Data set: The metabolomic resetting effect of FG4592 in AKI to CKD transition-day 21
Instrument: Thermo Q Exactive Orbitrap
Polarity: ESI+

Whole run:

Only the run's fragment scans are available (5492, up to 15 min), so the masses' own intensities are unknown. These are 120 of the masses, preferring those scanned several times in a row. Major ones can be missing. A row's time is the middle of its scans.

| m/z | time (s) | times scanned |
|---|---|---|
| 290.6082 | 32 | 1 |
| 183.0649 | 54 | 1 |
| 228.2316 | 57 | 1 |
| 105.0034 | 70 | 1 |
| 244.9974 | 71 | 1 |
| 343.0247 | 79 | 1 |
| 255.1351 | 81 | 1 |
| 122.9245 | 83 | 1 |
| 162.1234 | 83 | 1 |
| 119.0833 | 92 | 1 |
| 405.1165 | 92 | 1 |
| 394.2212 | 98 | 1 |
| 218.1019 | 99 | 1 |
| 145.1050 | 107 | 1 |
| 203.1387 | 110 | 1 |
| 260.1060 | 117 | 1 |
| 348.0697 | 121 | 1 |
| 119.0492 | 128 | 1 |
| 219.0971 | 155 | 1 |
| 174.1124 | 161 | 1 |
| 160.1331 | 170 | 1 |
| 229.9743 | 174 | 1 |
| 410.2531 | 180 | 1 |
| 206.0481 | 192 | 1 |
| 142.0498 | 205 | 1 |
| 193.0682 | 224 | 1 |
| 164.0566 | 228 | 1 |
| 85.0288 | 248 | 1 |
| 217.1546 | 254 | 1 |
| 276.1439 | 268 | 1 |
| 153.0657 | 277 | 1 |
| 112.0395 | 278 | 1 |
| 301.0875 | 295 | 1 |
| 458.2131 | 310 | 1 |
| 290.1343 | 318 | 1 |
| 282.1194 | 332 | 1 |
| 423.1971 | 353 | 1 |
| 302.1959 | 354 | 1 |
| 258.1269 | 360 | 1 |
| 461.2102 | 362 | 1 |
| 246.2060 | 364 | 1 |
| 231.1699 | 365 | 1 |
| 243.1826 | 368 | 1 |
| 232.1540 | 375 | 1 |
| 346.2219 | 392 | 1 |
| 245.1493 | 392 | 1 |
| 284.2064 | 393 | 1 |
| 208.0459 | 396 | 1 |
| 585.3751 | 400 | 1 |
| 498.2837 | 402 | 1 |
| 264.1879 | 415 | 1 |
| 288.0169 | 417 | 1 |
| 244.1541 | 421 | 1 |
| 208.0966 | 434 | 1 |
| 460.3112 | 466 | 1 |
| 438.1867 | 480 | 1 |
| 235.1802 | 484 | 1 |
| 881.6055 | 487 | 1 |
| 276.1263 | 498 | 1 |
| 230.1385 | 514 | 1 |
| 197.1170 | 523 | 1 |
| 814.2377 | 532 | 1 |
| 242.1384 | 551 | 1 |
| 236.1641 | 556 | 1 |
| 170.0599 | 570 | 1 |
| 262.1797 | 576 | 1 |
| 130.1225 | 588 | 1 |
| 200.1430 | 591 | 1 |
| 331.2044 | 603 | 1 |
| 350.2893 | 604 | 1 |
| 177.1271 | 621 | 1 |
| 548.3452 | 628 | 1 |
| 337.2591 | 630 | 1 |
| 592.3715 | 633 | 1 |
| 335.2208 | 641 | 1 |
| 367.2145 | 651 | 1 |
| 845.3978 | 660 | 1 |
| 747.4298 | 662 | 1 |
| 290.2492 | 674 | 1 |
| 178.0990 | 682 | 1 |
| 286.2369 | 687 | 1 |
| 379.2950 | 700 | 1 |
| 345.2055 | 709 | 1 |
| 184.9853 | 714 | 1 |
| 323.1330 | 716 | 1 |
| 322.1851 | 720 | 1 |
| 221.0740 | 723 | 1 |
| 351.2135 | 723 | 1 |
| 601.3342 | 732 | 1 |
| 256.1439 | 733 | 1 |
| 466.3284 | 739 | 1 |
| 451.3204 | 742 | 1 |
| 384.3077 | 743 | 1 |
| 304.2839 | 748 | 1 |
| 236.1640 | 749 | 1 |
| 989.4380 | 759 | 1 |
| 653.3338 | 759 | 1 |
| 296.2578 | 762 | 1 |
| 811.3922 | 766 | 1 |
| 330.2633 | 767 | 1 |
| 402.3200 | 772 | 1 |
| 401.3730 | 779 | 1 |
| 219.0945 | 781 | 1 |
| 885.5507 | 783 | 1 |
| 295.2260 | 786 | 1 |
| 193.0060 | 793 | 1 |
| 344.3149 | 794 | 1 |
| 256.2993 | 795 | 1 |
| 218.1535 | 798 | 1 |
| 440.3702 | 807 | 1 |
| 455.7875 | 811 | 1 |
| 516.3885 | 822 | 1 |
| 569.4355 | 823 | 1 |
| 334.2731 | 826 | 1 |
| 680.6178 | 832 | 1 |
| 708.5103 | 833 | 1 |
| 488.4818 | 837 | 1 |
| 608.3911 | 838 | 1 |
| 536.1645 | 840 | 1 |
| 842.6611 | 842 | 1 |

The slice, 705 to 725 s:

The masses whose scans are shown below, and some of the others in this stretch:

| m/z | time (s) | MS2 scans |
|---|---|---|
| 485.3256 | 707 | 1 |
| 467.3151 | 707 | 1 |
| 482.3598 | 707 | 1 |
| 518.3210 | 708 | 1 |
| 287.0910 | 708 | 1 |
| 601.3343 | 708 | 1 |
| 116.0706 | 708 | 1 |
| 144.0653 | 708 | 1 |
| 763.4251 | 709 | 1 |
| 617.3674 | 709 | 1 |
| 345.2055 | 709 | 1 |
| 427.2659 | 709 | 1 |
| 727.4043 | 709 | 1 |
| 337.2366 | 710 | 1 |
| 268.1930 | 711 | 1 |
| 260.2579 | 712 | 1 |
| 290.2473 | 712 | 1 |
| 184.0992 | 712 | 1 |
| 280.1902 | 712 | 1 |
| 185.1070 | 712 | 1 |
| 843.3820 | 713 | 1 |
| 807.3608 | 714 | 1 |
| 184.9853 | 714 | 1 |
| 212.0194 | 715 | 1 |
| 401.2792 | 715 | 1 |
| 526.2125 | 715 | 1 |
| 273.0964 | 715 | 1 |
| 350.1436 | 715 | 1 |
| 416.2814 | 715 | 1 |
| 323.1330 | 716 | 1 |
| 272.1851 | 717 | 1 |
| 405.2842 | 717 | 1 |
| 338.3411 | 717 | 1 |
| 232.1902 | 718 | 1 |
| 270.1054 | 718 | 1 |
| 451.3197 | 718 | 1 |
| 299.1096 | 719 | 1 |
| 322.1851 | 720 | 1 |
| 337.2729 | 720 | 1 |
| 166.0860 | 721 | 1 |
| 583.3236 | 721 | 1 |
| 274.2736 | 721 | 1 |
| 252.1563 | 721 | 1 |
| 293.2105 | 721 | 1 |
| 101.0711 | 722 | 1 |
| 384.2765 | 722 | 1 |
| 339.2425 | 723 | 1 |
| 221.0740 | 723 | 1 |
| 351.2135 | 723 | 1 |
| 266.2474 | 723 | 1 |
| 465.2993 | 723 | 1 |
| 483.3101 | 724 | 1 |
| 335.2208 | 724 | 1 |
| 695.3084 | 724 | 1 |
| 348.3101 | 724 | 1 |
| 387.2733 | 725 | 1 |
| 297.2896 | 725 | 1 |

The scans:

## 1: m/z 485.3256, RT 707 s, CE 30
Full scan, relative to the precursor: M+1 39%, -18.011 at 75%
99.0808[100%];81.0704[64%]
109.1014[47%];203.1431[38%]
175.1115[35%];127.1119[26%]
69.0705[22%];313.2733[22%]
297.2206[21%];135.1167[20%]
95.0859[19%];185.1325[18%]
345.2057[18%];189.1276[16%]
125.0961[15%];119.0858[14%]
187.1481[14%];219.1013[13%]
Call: Composition C30H45O5+; not identified further.
Peak assignments:
345.2057 = C21H29O4+ (loss of C9H16O)
313.2733 = C19H37O3+ (loss of C11H8O2)
219.1013 = C13H15O3+
203.1431 = C14H19O+
189.1276 = C13H17O+
187.1481 = C14H19+
185.1325 = C14H17+
175.1115 = C12H15O+
135.1167 = C10H15+
127.1119 = C8H15O+
125.0961 = C8H13O+
119.0858 = C9H11+
109.1014 = C8H13+
99.0808 = C6H11O+
95.0859 = C7H11+
81.0704 = C6H9+
69.0705 = C5H9+

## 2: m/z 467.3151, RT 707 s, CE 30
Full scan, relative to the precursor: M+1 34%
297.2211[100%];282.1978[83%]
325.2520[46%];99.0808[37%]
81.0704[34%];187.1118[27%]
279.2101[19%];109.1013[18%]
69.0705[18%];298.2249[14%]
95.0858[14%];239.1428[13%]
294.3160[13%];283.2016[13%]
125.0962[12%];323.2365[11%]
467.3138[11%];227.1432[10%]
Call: Composition C30H43O4+; not identified further. This ion alone may not settle the call.
Peak assignments:
467.3138 = C30H43O4+ precursor
323.2365 = C23H31O+ (loss of C7H12O3)
297.2211 = C21H29O+ (loss of C9H14O3)
282.1978 = C20H26O+•
239.1428 = C17H19O+
227.1432 = C16H19O+
187.1118 = C13H15O+
125.0962 = C8H13O+
109.1013 = C8H13+
99.0808 = C6H11O+
95.0858 = C7H11+
81.0704 = C6H9+
69.0705 = C5H9+

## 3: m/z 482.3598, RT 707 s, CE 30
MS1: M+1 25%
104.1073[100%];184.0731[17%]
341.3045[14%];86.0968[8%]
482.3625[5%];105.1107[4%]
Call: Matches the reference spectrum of LPC O-16:0: C24H52NO6P, ion [M+H]+. (ether lysophosphatidylcholine).
Peak assignments:
482.3625 = C24H53NO6P+ precursor
184.0731 = C5H15NO4P+
104.1073 = C5H14NO+
86.0968 = C5H12N+

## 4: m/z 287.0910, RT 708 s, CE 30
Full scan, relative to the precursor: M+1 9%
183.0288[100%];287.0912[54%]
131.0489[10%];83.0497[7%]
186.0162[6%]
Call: Ion C16H15O5+, likely [M+H]+ of C16H14O5; structure open.
Peak assignments:
287.0912 = C16H15O5+ precursor
183.0288 = C8H7O5+ (loss of C8H8)
131.0489 = C9H7O+ (loss of C7H8O4)
83.0497 = C5H7O+

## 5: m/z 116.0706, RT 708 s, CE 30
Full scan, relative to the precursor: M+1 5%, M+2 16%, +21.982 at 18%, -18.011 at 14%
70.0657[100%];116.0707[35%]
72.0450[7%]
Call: Composition C5H10NO2+; not identified further. Class: Carboxylic acids and derivatives.
Peak assignments:
116.0707 = C5H10NO2+ precursor
72.0450 = C3H6NO+ (loss of C2H4O)
70.0657 = C4H8N+ (loss of CH2O2)

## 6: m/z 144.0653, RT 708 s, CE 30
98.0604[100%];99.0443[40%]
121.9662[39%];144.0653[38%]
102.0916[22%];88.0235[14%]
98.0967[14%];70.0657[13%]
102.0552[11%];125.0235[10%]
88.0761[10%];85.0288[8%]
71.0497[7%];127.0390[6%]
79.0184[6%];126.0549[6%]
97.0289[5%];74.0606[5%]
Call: Composition C6H10NO3+; not identified further.
Peak assignments:
144.0653 = C6H10NO3+ precursor
127.0390 = C6H7O3+ (loss of NH3)
126.0549 = C6H8NO2+ (loss of H2O)
102.0552 = C4H8NO2+ (loss of C2H2O)
99.0443 = C5H7O2+ (loss of CH3NO)
98.0604 = C5H8NO+ (loss of CH2O2)
97.0289 = C5H5O2+ (loss of CH5NO)
88.0761 = C4H10NO+ (loss of C2O2)
85.0288 = C4H5O2+ (loss of C2H5NO)
79.0184 = C5H3O+
74.0606 = C3H8NO+ (loss of C3H2O2)
71.0497 = C4H7O+ (loss of C2H3NO2)
70.0657 = C4H8N+ (loss of C2H2O3)

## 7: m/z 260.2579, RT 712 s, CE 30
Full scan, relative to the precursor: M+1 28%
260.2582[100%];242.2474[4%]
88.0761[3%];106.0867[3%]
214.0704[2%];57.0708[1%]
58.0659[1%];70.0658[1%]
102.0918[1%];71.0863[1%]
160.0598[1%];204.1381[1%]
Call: Composition C15H34NO2+; not identified further. Class: Fatty Acyls.
Peak assignments:
260.2582 = C15H34NO2+ precursor
242.2474 = C15H32NO+ (loss of H2O)
71.0863 = C5H11+ (loss of C10H23NO2)
57.0708 = C4H9+

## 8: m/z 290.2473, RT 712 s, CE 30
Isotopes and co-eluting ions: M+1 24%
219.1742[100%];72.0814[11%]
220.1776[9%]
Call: Ion C19H32NO+, likely [M+H]+ of C19H31NO; structure open. Class: Benzene and substituted derivatives.
Peak assignments:
219.1742 = C15H23O+ (loss of C4H9N)
72.0814 = C4H10N+
Ranked candidates for C19H31NO [M+H]+:
2,6-ditert-butyl-4-(pyrrolidin-1-ylmethyl)phenol, CC(C)(C)c1cc(CN2CCCC2)cc(C(C)(C)C)c1O 22%
other 78%

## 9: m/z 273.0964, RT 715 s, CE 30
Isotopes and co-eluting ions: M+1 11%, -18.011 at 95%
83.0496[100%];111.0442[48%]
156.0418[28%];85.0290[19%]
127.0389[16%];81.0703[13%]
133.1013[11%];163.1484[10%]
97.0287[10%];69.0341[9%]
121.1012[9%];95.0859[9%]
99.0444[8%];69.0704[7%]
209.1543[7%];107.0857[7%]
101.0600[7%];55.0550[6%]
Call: Composition C12H17O7+; not identified further.
Peak assignments:
156.0418 = C7H8O4+•
133.1013 = C10H13+ (loss of C2H4O7)
127.0389 = C6H7O3+ (loss of C6H10O4)
121.1012 = C9H13+ (loss of C3H4O7)
111.0442 = C6H7O2+ (loss of C6H10O5)
107.0857 = C8H11+ (loss of C4H6O7)
101.0600 = C5H9O2+ (loss of C7H8O5)
99.0444 = C5H7O2+ (loss of C7H10O5)
97.0287 = C5H5O2+ (loss of C7H12O5)
95.0859 = C7H11+ (loss of C5H6O7)
85.0290 = C4H5O2+ (loss of C8H12O5)
83.0496 = C5H7O+ (loss of C7H10O6)
81.0703 = C6H9+ (loss of C6H8O7)
69.0704 = C5H9+
69.0341 = C4H5O+
55.0550 = C4H7+

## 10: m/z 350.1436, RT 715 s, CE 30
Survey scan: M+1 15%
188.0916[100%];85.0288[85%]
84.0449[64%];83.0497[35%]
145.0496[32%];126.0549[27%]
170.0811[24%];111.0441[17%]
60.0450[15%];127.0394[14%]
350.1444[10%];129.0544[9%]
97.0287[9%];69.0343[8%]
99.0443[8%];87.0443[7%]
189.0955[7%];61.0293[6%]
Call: Composition C14H24NO9+; not identified further.
Peak assignments:
350.1444 = C14H24NO9+ precursor
188.0916 = C8H14NO4+ (loss of C6H10O5)
170.0811 = C8H12NO3+ (loss of C6H12O6)
145.0496 = C6H9O4+
129.0544 = C6H9O3+
127.0394 = C6H7O3+
126.0549 = C6H8NO2+
111.0441 = C6H7O2+
99.0443 = C5H7O2+
97.0287 = C5H5O2+
87.0443 = C4H7O2+
85.0288 = C4H5O2+
84.0449 = C4H6NO+
83.0497 = C5H7O+
69.0343 = C4H5O+
61.0293 = C2H5O2+
60.0450 = C2H6NO+

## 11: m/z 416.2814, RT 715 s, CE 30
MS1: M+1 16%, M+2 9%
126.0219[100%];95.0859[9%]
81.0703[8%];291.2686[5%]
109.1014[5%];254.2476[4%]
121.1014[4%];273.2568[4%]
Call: Ion C22H42NO4S+, likely [M+H]+ of C22H41NO4S; structure open. Class: Fatty Acyls.
Peak assignments:
291.2686 = C20H35O+ (loss of C2H7NO3S)
254.2476 = C16H32NO+ (loss of C6H10O3S)
126.0219 = C2H8NO3S+
121.1014 = C9H13+
109.1014 = C8H13+
95.0859 = C7H11+
81.0703 = C6H9+

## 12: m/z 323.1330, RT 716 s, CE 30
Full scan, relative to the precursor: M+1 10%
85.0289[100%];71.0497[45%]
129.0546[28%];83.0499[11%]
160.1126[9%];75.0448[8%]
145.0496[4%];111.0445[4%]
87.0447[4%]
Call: Composition C13H23O9+; not identified further. Class: Organooxygen compounds.
Peak assignments:
145.0496 = C6H9O4+ (loss of C7H14O5)
129.0546 = C6H9O3+ (loss of C7H14O6)
111.0445 = C6H7O2+
87.0447 = C4H7O2+
85.0289 = C4H5O2+
83.0499 = C5H7O+
75.0448 = C3H7O2+
71.0497 = C4H7O+
Ranked candidates for C13H24O10 [M+H-H2O]+:
methyl 2-O-fucopyranosyl-galactoside, COC1OC(CO)C(O)C(O)C1OC1OC(C)C(O)C(O)C1O 6%
COC1C(O)C(CO)OC(O)C1OC1OC(C)C(O)C(O)C1O 6%
other 88%

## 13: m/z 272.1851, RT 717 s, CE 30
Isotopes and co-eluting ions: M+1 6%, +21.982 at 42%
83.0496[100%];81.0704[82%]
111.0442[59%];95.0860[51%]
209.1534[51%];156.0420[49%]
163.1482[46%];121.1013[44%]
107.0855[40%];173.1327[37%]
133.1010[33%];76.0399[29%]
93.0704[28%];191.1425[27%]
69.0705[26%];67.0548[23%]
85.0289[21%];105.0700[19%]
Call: Tentative composition C14H26NO4+.
Peak assignments:
209.1534 = C13H21O2+ (loss of CH5NO2)
191.1425 = C13H19O+
173.1327 = C13H17+
163.1482 = C12H19+ (loss of C2H7NO4)
156.0420 = C7H8O4+•
133.1010 = C10H13+
121.1013 = C9H13+ (loss of C5H13NO4)
111.0442 = C6H7O2+ (loss of C8H19NO2)
107.0855 = C8H11+ (loss of C6H15NO4)
105.0700 = C8H9+
95.0860 = C7H11+ (loss of C7H15NO4)
93.0704 = C7H9+ (loss of C7H17NO4)
85.0289 = C4H5O2+ (loss of C10H21NO2)
83.0496 = C5H7O+ (loss of C9H19NO3)
81.0704 = C6H9+ (loss of C8H17NO4)
76.0399 = C2H6NO2+ (loss of C12H20O2)
69.0705 = C5H9+
67.0548 = C5H7+

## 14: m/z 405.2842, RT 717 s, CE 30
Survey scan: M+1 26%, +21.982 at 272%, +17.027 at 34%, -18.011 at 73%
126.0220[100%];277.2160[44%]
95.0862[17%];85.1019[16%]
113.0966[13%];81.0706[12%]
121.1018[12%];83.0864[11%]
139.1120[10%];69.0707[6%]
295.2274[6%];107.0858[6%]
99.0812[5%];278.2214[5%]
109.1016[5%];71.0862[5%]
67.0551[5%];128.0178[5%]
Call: Ion C21H41O7+, likely [M+H]+ of C21H40O7; structure open. Class: Fatty Acyls. This scan alone may not settle the call.
Peak assignments:
295.2274 = C18H31O3+
277.2160 = C18H29O2+
139.1120 = C9H15O+
121.1018 = C9H13+
113.0966 = C7H13O+
109.1016 = C8H13+
107.0858 = C8H11+
99.0812 = C6H11O+
95.0862 = C7H11+
85.1019 = C6H13+
83.0864 = C6H11+
81.0706 = C6H9+
71.0862 = C5H11+
69.0707 = C5H9+
67.0551 = C5H7+

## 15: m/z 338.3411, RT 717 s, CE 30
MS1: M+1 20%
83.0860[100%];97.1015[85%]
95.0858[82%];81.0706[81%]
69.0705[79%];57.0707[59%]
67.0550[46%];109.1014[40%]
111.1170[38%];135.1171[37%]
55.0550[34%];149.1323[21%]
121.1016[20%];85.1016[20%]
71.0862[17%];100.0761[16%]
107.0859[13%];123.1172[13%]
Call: C22H43NO, seen as [M+H]+: FA 22:1 amide. The chain is known only by its carbons and double bonds.
Peak assignments:
149.1323 = C11H17+
135.1171 = C10H15+
123.1172 = C9H15+
121.1016 = C9H13+
111.1170 = C8H15+
109.1014 = C8H13+
107.0859 = C8H11+
100.0761 = C5H10NO+
97.1015 = C7H13+
95.0858 = C7H11+
85.1016 = C6H13+
83.0860 = C6H11+
81.0706 = C6H9+
71.0862 = C5H11+
69.0705 = C5H9+
67.0550 = C5H7+
57.0707 = C4H9+
55.0550 = C4H7+

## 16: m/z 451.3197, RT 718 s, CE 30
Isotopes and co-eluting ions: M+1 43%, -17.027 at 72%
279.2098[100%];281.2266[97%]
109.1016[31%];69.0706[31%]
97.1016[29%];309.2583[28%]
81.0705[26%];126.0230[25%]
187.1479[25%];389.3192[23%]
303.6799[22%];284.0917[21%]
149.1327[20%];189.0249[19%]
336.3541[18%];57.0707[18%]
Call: Tentative composition C30H43O3+.
Peak assignments:
309.2583 = C23H33+ (loss of C7H10O3)
281.2266 = C21H29+ (loss of C9H14O3)
187.1479 = C14H19+
149.1327 = C11H17+
109.1016 = C8H13+
97.1016 = C7H13+
81.0705 = C6H9+
69.0706 = C5H9+
57.0707 = C4H9+

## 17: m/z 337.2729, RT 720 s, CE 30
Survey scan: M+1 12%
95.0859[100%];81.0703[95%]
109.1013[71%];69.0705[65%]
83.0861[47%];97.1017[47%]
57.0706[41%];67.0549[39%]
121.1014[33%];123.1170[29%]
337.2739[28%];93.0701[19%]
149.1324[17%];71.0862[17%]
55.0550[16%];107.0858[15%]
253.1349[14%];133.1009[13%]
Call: A weak lead: MG 18:2, C21H38O4, [M+H-H2O]+.
Peak assignments:
337.2739 = C21H37O3+ precursor
149.1324 = C11H17+ (loss of C10H20O3)
133.1009 = C10H13+
123.1170 = C9H15+
121.1014 = C9H13+
109.1013 = C8H13+
107.0858 = C8H11+
97.1017 = C7H13+
95.0859 = C7H11+
93.0701 = C7H9+
83.0861 = C6H11+
81.0703 = C6H9+
71.0862 = C5H11+
69.0705 = C5H9+
67.0549 = C5H7+
57.0706 = C4H9+
55.0550 = C4H7+

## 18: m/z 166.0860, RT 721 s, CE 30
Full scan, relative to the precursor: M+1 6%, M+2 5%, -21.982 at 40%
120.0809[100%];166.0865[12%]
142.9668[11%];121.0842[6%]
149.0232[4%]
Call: Composition C9H12NO2+; not identified further. Class: Carboxylic acids and derivatives.
Peak assignments:
166.0865 = C9H12NO2+ precursor
120.0809 = C8H10N+ (loss of CH2O2)

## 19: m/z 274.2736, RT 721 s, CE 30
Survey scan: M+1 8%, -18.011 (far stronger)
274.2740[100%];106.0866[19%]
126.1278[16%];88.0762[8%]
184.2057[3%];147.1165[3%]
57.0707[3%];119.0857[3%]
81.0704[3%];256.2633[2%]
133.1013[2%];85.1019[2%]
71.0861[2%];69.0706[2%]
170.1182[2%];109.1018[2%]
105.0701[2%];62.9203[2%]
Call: Composition C16H36NO2+; not identified further. Class: Fatty Acyls.
Peak assignments:
274.2740 = C16H36NO2+ precursor
256.2633 = C16H34NO+ (loss of H2O)
184.2057 = C12H26N+ (loss of C4H10O2)
109.1018 = C8H13+
85.1019 = C6H13+ (loss of C10H23NO2)
81.0704 = C6H9+
71.0861 = C5H11+
69.0706 = C5H9+
57.0707 = C4H9+

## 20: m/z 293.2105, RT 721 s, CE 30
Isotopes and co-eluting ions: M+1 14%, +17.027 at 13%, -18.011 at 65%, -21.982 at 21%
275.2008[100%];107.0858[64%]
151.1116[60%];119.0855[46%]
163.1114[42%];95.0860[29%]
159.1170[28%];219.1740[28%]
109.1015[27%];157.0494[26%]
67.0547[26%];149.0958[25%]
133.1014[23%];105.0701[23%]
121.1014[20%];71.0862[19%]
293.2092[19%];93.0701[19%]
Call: Composition C18H29O3+; not identified further.
Peak assignments:
293.2092 = C18H29O3+ precursor
275.2008 = C18H27O2+ (loss of H2O)
219.1740 = C15H23O+ (loss of C3H6O2)
163.1114 = C11H15O+ (loss of C7H14O2)
159.1170 = C12H15+ (loss of C6H14O3)
151.1116 = C10H15O+ (loss of C8H14O2)
149.0958 = C10H13O+ (loss of C8H16O2)
133.1014 = C10H13+ (loss of C8H16O3)
121.1014 = C9H13+ (loss of C9H16O3)
119.0855 = C9H11+ (loss of C9H18O3)
109.1015 = C8H13+ (loss of C10H16O3)
107.0858 = C8H11+ (loss of C10H18O3)
105.0701 = C8H9+ (loss of C10H20O3)
95.0860 = C7H11+ (loss of C11H18O3)
93.0701 = C7H9+
71.0862 = C5H11+
67.0547 = C5H7+

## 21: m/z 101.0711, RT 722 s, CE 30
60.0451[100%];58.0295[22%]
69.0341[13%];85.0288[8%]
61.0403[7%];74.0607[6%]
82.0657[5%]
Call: Composition C4H9N2O+; not identified further.
Peak assignments:
74.0607 = C3H8NO+ (loss of HCN)
60.0451 = C2H6NO+ (loss of C2H3N)
58.0295 = C2H4NO+ (loss of C2H5N)

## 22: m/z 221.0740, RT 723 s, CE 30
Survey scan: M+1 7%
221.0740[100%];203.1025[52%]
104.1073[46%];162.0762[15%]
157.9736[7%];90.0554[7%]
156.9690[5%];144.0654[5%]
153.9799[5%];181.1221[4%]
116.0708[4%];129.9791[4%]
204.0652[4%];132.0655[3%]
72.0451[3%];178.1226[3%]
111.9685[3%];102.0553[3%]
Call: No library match. No formula scored well. Low-mass fragments fit 90.0554 C3H8NO2+.

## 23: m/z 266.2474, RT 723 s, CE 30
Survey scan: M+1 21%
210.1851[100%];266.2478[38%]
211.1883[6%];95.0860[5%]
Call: Composition C17H32NO+; not identified further.
Peak assignments:
266.2478 = C17H32NO+ precursor
210.1851 = C13H24NO+ (loss of C4H8)
95.0860 = C7H11+ (loss of C10H21NO)

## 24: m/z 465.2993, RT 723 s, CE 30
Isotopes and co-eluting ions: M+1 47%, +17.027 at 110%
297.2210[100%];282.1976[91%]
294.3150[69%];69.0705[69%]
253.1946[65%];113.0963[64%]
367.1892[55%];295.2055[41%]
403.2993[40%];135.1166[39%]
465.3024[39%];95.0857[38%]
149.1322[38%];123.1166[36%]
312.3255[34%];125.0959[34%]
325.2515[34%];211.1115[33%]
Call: Tentative composition C30H41O4+.
Peak assignments:
465.3024 = C30H41O4+ precursor
403.2993 = C29H39O+ (loss of CH2O3)
297.2210 = C21H29O+ (loss of C9H12O3)
295.2055 = C21H27O+ (loss of C9H14O3)
282.1976 = C20H26O+•
211.1115 = C15H15O+
149.1322 = C11H17+
135.1166 = C10H15+
125.0959 = C8H13O+
123.1166 = C9H15+
113.0963 = C7H13O+
95.0857 = C7H11+
69.0705 = C5H9+

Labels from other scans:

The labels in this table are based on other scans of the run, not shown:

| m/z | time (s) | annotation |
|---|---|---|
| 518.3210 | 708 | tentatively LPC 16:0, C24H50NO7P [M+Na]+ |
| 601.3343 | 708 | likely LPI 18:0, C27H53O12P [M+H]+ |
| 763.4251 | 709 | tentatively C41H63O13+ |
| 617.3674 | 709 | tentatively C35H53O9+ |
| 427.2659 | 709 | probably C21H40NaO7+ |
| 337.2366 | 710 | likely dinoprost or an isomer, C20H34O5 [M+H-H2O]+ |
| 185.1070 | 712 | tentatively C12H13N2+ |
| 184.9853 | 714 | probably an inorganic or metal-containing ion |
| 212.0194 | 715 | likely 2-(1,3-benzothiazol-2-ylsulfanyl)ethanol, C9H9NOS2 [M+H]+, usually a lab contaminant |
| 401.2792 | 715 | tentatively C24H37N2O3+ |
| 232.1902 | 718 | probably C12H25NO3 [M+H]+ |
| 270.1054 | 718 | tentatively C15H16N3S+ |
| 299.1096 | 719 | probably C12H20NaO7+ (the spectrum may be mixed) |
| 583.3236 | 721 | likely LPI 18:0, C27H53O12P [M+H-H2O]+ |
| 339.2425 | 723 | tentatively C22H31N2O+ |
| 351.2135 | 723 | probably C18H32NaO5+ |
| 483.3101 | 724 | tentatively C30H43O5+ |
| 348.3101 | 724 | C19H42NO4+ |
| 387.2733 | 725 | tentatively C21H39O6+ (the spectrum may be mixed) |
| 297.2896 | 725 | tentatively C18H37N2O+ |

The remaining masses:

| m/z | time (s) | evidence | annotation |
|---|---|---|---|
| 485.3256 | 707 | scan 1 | C30H45O5+ |
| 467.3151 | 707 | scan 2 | probably C30H43O4+ |
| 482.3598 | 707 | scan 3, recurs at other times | putatively LPC O-16:0, C24H52NO6P [M+H]+ (perhaps background, or a peak's tail) |
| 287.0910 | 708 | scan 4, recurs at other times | probably C16H14O5 [M+H]+ (perhaps background, or a peak's tail) |
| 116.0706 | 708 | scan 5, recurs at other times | C5H10NO2+ (perhaps background, or a peak's tail) |
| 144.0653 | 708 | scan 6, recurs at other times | C6H10NO3+ (perhaps background, or a peak's tail) |
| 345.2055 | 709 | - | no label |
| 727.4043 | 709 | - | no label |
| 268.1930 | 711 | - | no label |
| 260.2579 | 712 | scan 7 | C15H34NO2+ |
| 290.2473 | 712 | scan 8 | probably C19H31NO [M+H]+ |
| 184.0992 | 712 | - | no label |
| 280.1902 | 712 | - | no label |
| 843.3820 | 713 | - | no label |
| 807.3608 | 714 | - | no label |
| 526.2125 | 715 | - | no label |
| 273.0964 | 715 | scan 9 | C12H17O7+ |
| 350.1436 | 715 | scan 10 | C14H24NO9+ |
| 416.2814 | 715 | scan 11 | probably C22H41NO4S [M+H]+ |
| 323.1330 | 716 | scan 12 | C13H23O9+ |
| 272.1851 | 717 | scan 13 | tentatively C14H26NO4+ |
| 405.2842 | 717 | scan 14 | probably C21H40O7 [M+H]+ |
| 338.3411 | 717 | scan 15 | putatively FA 22:1 amide, C22H43NO [M+H]+, usually a lab contaminant |
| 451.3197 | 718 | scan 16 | tentatively C30H43O3+ |
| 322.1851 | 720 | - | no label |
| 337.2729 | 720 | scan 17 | tentatively MG 18:2, C21H38O4 [M+H-H2O]+ |
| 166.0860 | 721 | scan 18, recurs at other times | C9H12NO2+ (perhaps background, or a peak's tail) |
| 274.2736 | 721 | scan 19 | C16H36NO2+ |
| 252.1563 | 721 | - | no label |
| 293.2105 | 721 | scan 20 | C18H29O3+ |
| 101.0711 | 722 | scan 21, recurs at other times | C4H9N2O+ (perhaps background, or a peak's tail) |
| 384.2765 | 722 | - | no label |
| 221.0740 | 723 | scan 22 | no label |
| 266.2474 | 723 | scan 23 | C17H32NO+ |
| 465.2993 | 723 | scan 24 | tentatively C30H41O4+ |
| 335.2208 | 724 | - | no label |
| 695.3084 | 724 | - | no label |